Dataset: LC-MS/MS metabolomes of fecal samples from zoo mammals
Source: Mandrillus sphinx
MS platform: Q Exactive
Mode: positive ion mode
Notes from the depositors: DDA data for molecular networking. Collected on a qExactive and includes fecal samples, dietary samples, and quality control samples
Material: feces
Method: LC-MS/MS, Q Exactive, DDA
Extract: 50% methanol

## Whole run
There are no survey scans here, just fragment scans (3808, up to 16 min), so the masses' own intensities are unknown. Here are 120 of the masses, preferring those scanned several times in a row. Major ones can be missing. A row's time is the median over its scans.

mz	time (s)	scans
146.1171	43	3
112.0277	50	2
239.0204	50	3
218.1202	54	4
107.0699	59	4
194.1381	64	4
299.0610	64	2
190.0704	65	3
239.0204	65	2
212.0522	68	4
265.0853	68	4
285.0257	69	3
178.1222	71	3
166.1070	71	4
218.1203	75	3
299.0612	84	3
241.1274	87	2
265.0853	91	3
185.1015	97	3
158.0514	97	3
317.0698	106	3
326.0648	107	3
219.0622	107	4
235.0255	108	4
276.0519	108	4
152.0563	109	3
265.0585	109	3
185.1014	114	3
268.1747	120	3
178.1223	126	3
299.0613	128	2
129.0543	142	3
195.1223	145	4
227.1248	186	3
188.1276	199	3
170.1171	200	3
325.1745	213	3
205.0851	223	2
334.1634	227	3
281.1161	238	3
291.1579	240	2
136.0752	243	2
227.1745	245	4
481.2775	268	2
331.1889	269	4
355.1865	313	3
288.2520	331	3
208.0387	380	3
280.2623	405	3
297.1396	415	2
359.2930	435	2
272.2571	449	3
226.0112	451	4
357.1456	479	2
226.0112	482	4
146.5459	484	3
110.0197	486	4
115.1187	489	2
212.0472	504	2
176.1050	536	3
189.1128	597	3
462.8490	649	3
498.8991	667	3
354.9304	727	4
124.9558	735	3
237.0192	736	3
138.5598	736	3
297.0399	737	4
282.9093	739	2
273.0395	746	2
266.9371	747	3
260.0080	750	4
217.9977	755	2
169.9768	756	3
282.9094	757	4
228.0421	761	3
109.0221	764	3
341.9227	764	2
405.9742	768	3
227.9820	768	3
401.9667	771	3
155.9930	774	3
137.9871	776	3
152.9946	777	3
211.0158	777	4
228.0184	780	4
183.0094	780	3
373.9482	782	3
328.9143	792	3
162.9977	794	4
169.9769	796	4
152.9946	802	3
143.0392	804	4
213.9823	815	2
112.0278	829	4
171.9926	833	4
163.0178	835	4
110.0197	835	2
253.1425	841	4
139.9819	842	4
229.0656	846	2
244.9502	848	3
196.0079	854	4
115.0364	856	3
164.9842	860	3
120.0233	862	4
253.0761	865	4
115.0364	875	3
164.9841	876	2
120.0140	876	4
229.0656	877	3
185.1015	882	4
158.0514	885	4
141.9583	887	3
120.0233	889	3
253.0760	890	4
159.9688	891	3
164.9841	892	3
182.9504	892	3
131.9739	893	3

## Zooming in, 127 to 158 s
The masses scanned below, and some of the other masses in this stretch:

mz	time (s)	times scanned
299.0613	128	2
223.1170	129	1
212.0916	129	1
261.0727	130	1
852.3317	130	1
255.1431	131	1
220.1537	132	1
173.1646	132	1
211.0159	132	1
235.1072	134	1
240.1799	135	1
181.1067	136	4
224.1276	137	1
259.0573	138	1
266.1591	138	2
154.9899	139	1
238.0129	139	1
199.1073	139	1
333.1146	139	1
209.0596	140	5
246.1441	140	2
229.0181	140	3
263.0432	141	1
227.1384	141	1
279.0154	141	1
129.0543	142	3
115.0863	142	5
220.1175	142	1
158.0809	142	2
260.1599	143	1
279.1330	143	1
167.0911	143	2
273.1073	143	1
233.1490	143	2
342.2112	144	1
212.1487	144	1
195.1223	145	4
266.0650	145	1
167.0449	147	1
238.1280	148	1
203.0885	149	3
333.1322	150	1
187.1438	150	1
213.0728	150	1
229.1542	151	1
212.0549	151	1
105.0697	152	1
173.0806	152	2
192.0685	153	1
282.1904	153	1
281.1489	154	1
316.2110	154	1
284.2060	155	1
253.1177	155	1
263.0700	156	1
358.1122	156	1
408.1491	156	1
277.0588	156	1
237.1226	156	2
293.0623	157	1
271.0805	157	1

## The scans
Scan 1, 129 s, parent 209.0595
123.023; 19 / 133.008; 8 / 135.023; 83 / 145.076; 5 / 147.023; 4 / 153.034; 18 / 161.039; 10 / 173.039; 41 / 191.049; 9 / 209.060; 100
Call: Neutral losses: H2O to 191.049, 2 H2O to 173.039. Formula candidates: C14H9O2+, score 0.81. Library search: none.

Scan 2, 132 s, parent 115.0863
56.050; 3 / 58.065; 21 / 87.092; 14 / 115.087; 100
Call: Tentatively 1,3-Dimethyl-2-imidazolidinone, CN1CCN(C)C1=O (C5H10N2O, [M+H]+).
Peak formulas, by exact mass: 115.087: C5H11N2O+ (precursor) | 87.092: C4H11N2+ | 58.065: C3H8N+ | 56.050: C3H6N+
Candidates for C5H10N2O [M+H]+, with the chance of each: 1,3-Dimethyl-2-imidazolidinone, CN1CCN(C)C1=O (0.68) | 1-methylpiperazin-2-one, CN1CCNCC1=O (0.07) | other (0.25)

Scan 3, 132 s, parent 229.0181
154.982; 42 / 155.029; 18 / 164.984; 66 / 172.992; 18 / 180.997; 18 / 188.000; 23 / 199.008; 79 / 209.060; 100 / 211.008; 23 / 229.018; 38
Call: Likely iron adduct ion: FeC5H17O4S+. A better scan would help confirm this.

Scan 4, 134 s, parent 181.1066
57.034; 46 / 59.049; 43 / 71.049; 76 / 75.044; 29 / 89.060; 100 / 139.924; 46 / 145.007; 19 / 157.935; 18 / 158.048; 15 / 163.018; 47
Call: C7H17O5+; most likely C7H16O5 as [M+H]+. No structure assigned. A better scan would help confirm this.
Peak formulas, by exact mass: 89.060: C4H9O2+ | 75.044: C3H7O2+ | 71.049: C4H7O+ | 59.049: C3H7O+ | 57.034: C3H5O+

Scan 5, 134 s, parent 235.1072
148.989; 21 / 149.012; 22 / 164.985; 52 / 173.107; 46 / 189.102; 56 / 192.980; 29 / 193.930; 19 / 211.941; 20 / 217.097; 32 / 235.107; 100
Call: C12H15N2O3+; most likely C12H14N2O3 as [M+H]+. No structure assigned.

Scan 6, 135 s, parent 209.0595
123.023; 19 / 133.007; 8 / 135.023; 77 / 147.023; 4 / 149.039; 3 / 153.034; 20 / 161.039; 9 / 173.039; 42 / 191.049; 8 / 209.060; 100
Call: Neutral losses: H2O to 191.049, 2 H2O to 173.039. Formula candidates: C14H9O2+, score 0.81. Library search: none.

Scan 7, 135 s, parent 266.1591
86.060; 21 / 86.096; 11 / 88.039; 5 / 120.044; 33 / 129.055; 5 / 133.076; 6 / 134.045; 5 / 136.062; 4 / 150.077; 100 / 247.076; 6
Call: Tentative composition C11H24NO6+. Another ion of the same compound would help confirm this.

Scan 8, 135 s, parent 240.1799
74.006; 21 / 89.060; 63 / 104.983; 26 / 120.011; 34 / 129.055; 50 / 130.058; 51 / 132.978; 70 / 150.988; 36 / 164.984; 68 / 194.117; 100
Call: Composition C10H26NO5+; not identified further. A better scan would help confirm this. Some main peaks are unassigned, so the spectrum may be mixed.

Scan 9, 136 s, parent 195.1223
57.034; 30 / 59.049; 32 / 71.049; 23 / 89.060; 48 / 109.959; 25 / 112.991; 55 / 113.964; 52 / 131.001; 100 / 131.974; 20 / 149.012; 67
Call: Tentative composition C8H19O5+. Some main peaks are unassigned, so the spectrum may be mixed.

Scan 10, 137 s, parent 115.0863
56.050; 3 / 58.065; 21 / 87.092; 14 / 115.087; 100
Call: Tentatively 1,3-Dimethyl-2-imidazolidinone, CN1CCN(C)C1=O (C5H10N2O, [M+H]+).
Peak formulas, by exact mass: 115.087: C5H11N2O+ (precursor) | 87.092: C4H11N2+ | 58.065: C3H8N+ | 56.050: C3H6N+
Candidates for C5H10N2O [M+H]+, with the chance of each: 1,3-Dimethyl-2-imidazolidinone, CN1CCN(C)C1=O (0.68) | 1-methylpiperazin-2-one, CN1CCNCC1=O (0.07) | other (0.25)

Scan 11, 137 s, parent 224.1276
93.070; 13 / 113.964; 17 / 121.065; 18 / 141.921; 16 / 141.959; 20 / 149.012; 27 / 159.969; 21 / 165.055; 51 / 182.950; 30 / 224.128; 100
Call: Composition C12H18NO3+; not identified further. A better scan would help confirm this.

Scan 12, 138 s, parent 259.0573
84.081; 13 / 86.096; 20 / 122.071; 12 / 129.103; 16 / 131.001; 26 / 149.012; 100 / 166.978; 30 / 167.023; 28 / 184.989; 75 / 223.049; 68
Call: Fragments with one fitting formula: 122.071 C6H8N3+, 84.081 C5H10N+. No confident formula. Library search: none.

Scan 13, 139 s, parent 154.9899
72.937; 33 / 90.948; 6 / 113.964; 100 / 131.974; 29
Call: Reads as inorganic or metal-containing ion.

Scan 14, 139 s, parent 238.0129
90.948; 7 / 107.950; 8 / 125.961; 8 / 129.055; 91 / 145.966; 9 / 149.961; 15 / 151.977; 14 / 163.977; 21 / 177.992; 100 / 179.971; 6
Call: Reads as inorganic or metal-containing ion.

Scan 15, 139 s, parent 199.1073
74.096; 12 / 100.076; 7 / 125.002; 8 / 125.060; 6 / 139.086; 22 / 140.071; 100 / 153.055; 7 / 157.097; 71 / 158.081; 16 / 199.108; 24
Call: Composition C9H15N2O3+; not identified further.
Peak formulas, by exact mass: 199.108: C9H15N2O3+ (precursor) | 158.081: C7H12NO3+ | 157.097: C7H13N2O2+ | 153.055: C8H9O3+ | 140.071: C7H10NO2+ | 139.086: C7H11N2O+ | 125.060: C7H9O2+ | 100.076: C5H10NO+ | 74.096: C4H12N+

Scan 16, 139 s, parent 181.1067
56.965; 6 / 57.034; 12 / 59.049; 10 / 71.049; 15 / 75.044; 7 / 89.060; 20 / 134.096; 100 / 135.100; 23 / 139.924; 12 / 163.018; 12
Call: Composition C7H17O5+; not identified further. A better scan would help confirm this. Some main peaks are unassigned, so the spectrum may be mixed.

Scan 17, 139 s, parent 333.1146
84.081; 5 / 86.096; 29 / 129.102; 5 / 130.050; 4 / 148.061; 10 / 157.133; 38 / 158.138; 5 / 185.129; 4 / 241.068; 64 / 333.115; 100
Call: Fragments with one fitting formula: 130.050 C5H8NO3+, 129.102 C6H13N2O+, 86.096 C5H12N+, 84.081 C5H10N+. No confident formula. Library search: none.

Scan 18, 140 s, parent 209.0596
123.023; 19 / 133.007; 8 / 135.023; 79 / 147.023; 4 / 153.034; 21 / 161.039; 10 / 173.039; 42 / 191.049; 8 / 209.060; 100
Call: Likely calcium adduct ion: CaC8H13N2O2+. A better scan would help confirm this.

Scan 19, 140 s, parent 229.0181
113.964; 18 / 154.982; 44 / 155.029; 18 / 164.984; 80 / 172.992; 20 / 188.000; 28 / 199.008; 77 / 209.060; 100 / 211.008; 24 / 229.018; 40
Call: Likely iron adduct ion: FeC5H17O4S+. A better scan would help confirm this.

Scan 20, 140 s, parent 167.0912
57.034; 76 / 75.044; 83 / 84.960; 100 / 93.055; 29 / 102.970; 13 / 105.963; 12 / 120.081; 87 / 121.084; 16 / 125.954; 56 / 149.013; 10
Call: Fragments with one fitting formula: 93.055 C3H9O3+, 75.044 C3H7O2+. No confident formula. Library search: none.

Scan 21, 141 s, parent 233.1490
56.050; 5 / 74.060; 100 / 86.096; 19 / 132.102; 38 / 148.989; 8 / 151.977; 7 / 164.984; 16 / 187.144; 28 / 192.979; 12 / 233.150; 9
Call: C10H21N2O4+; most likely C10H20N2O4 as [M+H]+. No structure assigned. Class: Carboxylic acids and derivatives.
Peak formulas, by exact mass: 233.150: C10H21N2O4+ (precursor) | 187.144: C9H19N2O2+ | 132.102: C6H14NO2+ | 86.096: C5H12N+ | 74.060: C3H8NO+ | 56.050: C3H6N+

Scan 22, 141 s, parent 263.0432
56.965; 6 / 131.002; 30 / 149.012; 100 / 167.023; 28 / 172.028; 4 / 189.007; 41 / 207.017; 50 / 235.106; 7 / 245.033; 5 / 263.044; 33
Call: Reads as metal adduct ion.

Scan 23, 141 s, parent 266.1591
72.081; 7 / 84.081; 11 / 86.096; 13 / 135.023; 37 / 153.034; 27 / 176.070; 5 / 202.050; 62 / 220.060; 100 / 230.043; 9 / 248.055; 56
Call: Neutral losses: C6H12O6 to 86.096. Fragments with one fitting formula: 86.096 C5H12N+, 84.081 C5H10N+, 72.081 C4H10N+. No confident formula. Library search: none.

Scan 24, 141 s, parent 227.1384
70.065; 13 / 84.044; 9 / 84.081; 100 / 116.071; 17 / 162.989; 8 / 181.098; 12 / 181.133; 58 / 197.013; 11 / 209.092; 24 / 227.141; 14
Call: C11H19N2O3+; most likely C11H18N2O3 as [M+H]+. No structure assigned. Class: Carboxylic acids and derivatives.
Peak formulas, by exact mass: 227.141: C11H19N2O3+ (precursor) | 181.133: C10H17N2O+ | 181.098: C9H13N2O2+ | 116.071: C5H10NO2+ | 84.081: C5H10N+ | 84.044: C4H6NO+ | 70.065: C4H8N+

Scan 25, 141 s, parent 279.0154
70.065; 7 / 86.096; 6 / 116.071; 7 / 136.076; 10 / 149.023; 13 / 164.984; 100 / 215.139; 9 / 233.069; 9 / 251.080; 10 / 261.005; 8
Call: Fragments with one fitting formula: 70.065 C4H8N+. Formula candidates: C12H8ClN2O4+, score 0.44. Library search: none.

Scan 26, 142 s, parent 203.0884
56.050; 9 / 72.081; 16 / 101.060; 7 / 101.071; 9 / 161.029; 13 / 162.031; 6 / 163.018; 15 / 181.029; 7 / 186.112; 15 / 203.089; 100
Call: Fragments with one fitting formula: 101.071 C4H9N2O+, 72.081 C4H10N+. No confident formula. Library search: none.

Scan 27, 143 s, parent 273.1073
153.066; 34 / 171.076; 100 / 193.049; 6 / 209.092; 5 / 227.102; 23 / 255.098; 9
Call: C11H17N2O6+; most likely C11H16N2O6 as [M+H]+. No structure assigned.
Peak formulas, by exact mass: 255.098: C11H15N2O5+ | 227.102: C10H15N2O4+ | 209.092: C10H13N2O3+ | 193.049: C10H9O4+ | 171.076: C7H11N2O3+ | 153.066: C7H9N2O2+

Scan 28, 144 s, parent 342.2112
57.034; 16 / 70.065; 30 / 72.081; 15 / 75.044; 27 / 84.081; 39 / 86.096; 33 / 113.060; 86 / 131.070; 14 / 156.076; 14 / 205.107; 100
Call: Tentative composition C14H32NO8+.
Peak formulas, by exact mass: 131.070: C6H11O3+ | 113.060: C6H9O2+ | 75.044: C3H7O2+ | 57.034: C3H5O+

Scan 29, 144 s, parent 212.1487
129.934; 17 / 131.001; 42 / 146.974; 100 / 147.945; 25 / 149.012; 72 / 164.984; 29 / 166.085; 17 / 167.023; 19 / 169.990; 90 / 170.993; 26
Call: Tentative composition C8H22NO5+. Another ion of the same compound would help confirm this. Some main peaks are unassigned, so the spectrum may be mixed.

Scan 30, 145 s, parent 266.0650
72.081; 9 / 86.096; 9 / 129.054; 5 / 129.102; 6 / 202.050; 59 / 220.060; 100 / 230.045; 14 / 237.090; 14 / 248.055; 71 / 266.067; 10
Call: C12H12NO6+; most likely C12H11NO6 as [M+H]+. No structure assigned.
Peak formulas, by exact mass: 266.067: C12H12NO6+ (precursor) | 248.055: C12H10NO5+ | 230.045: C12H8NO4+ | 220.060: C11H10NO4+ | 202.050: C11H8NO3+ | 129.054: C6H9O3+

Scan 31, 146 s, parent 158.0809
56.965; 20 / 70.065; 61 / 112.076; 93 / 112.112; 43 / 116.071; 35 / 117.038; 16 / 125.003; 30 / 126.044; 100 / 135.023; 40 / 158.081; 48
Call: C7H12NO3+; most likely C7H11NO3 as [M+H]+. No structure assigned.

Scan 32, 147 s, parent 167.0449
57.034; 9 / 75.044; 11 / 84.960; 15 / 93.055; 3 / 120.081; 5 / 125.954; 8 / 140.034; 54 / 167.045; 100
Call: Likely calcium adduct ion: CaCH11N4O3+.

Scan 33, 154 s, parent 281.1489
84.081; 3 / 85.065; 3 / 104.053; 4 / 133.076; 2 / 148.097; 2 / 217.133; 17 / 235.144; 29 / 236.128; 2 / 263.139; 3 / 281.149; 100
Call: C14H21N2O4+; most likely C14H20N2O4 as [M+H]+. No structure assigned. Class: Carboxylic acids and derivatives.
Peak formulas, by exact mass: 281.149: C14H21N2O4+ (precursor) | 263.139: C14H19N2O3+ | 236.128: C13H18NO3+ | 235.144: C13H19N2O2+ | 217.133: C13H17N2O+ | 148.097: C6H14NO3+ | 133.076: C8H9N2+ | 85.065: C5H9O+ | 84.081: C5H10N+

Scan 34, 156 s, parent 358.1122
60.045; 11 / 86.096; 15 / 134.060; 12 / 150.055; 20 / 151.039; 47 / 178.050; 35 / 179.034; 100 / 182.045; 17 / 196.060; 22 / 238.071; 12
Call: Composition C15H20NO9+; not identified further. Class: Carboxylic acids and derivatives.
Peak formulas, by exact mass: 238.071: C11H12NO5+ | 196.060: C9H10NO4+ | 182.045: C8H8NO4+ | 179.034: C9H7O4+ | 178.050: C9H8NO3+ | 151.039: C8H7O3+ | 150.055: C8H8NO2+ | 134.060: C8H8NO+ | 86.096: C5H12N+ | 60.045: C2H6NO+

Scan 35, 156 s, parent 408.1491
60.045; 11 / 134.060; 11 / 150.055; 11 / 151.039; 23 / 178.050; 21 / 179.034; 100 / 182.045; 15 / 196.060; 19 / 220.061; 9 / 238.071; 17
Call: C16H26NO11+; most likely C16H25NO11 as [M+H]+. No structure assigned. Class: Organooxygen compounds.
Peak formulas, by exact mass: 220.061: C11H10NO4+ | 196.060: C9H10NO4+ | 182.045: C8H8NO4+ | 179.034: C9H7O4+ | 178.050: C9H8NO3+ | 151.039: C8H7O3+ | 150.055: C8H8NO2+ | 134.060: C8H8NO+ | 60.045: C2H6NO+
Candidates for C16H25NO11 [M+H]+, with the chance of each: COC1(C(=O)O)CC(O)C(NC(C)=O)C(C(OC(C)=O)C(O)COC(C)=O)O1 (in silico) (0.08) | COC1(C(=O)O)CC(OC(C)=O)C(NC(C)=O)C(C(O)C(O)COC(C)=O)O1 (0.04) | other (0.88)

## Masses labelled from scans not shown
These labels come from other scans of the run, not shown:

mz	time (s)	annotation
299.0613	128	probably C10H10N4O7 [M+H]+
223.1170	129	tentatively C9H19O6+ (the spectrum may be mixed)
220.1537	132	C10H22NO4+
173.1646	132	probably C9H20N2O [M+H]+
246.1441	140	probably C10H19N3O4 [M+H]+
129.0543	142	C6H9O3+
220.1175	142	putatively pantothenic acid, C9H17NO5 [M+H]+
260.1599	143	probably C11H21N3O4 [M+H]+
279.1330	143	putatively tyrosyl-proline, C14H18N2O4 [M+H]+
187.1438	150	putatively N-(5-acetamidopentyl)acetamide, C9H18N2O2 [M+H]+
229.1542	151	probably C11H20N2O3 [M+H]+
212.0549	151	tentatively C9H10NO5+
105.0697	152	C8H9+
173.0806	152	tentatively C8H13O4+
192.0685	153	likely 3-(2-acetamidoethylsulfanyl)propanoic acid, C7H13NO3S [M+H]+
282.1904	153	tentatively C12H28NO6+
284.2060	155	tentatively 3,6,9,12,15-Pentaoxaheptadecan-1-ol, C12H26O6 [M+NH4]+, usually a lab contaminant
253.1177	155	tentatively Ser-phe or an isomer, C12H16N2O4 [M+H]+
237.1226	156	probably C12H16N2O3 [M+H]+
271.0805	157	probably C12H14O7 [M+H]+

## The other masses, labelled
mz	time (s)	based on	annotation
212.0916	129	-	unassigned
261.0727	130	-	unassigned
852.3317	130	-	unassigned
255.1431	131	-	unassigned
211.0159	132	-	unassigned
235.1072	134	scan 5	probably C12H14N2O3 [M+H]+
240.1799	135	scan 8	probably C10H26NO5+ (the spectrum may be mixed)
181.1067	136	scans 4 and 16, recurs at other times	probably C7H16O5 [M+H]+ (perhaps background, or a peak's tail)
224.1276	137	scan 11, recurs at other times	probably C12H18NO3+ (perhaps background, or a peak's tail)
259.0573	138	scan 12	unassigned
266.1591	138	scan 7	tentatively C11H24NO6+
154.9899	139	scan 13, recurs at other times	probably an inorganic or metal-containing ion (perhaps background, or a peak's tail)
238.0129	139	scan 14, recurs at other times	probably an inorganic or metal-containing ion (perhaps background, or a peak's tail)
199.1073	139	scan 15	C9H15N2O3+
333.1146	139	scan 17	unassigned
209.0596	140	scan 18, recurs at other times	probably a calcium adduct ion (perhaps background, or a peak's tail)
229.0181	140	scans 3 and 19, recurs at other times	probably an iron adduct ion (perhaps background, or a peak's tail)
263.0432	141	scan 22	probably a metal adduct ion
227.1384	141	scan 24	probably C11H18N2O3 [M+H]+
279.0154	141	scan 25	unassigned
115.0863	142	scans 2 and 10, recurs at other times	tentatively 1,3-Dimethyl-2-imidazolidinone, C5H10N2O [M+H]+ (perhaps background, or a peak's tail)
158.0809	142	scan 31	probably C7H11NO3 [M+H]+
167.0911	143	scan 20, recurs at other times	unassigned (perhaps background, or a peak's tail)
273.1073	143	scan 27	probably C11H16N2O6 [M+H]+
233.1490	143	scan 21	probably C10H20N2O4 [M+H]+
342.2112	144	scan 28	tentatively C14H32NO8+
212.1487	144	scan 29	tentatively C8H22NO5+ (the spectrum may be mixed)
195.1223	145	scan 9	tentatively C8H19O5+ (the spectrum may be mixed)
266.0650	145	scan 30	probably C12H11NO6 [M+H]+
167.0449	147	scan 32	probably a calcium adduct ion
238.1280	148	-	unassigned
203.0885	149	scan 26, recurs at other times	unassigned (perhaps background, or a peak's tail)
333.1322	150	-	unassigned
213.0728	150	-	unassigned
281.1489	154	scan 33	probably C14H20N2O4 [M+H]+
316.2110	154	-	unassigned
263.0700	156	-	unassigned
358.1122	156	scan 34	C15H20NO9+
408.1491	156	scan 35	probably C16H25NO11 [M+H]+
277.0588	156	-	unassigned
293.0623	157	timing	probably [M+Na]+ of the molecule that gives 271.0805 (C12H14O7)

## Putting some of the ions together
- At 157 s, 2 masses probably come from one molecule, C12H14O7: 271.0805 [M+H]+ and 293.0623 [M+Na]+.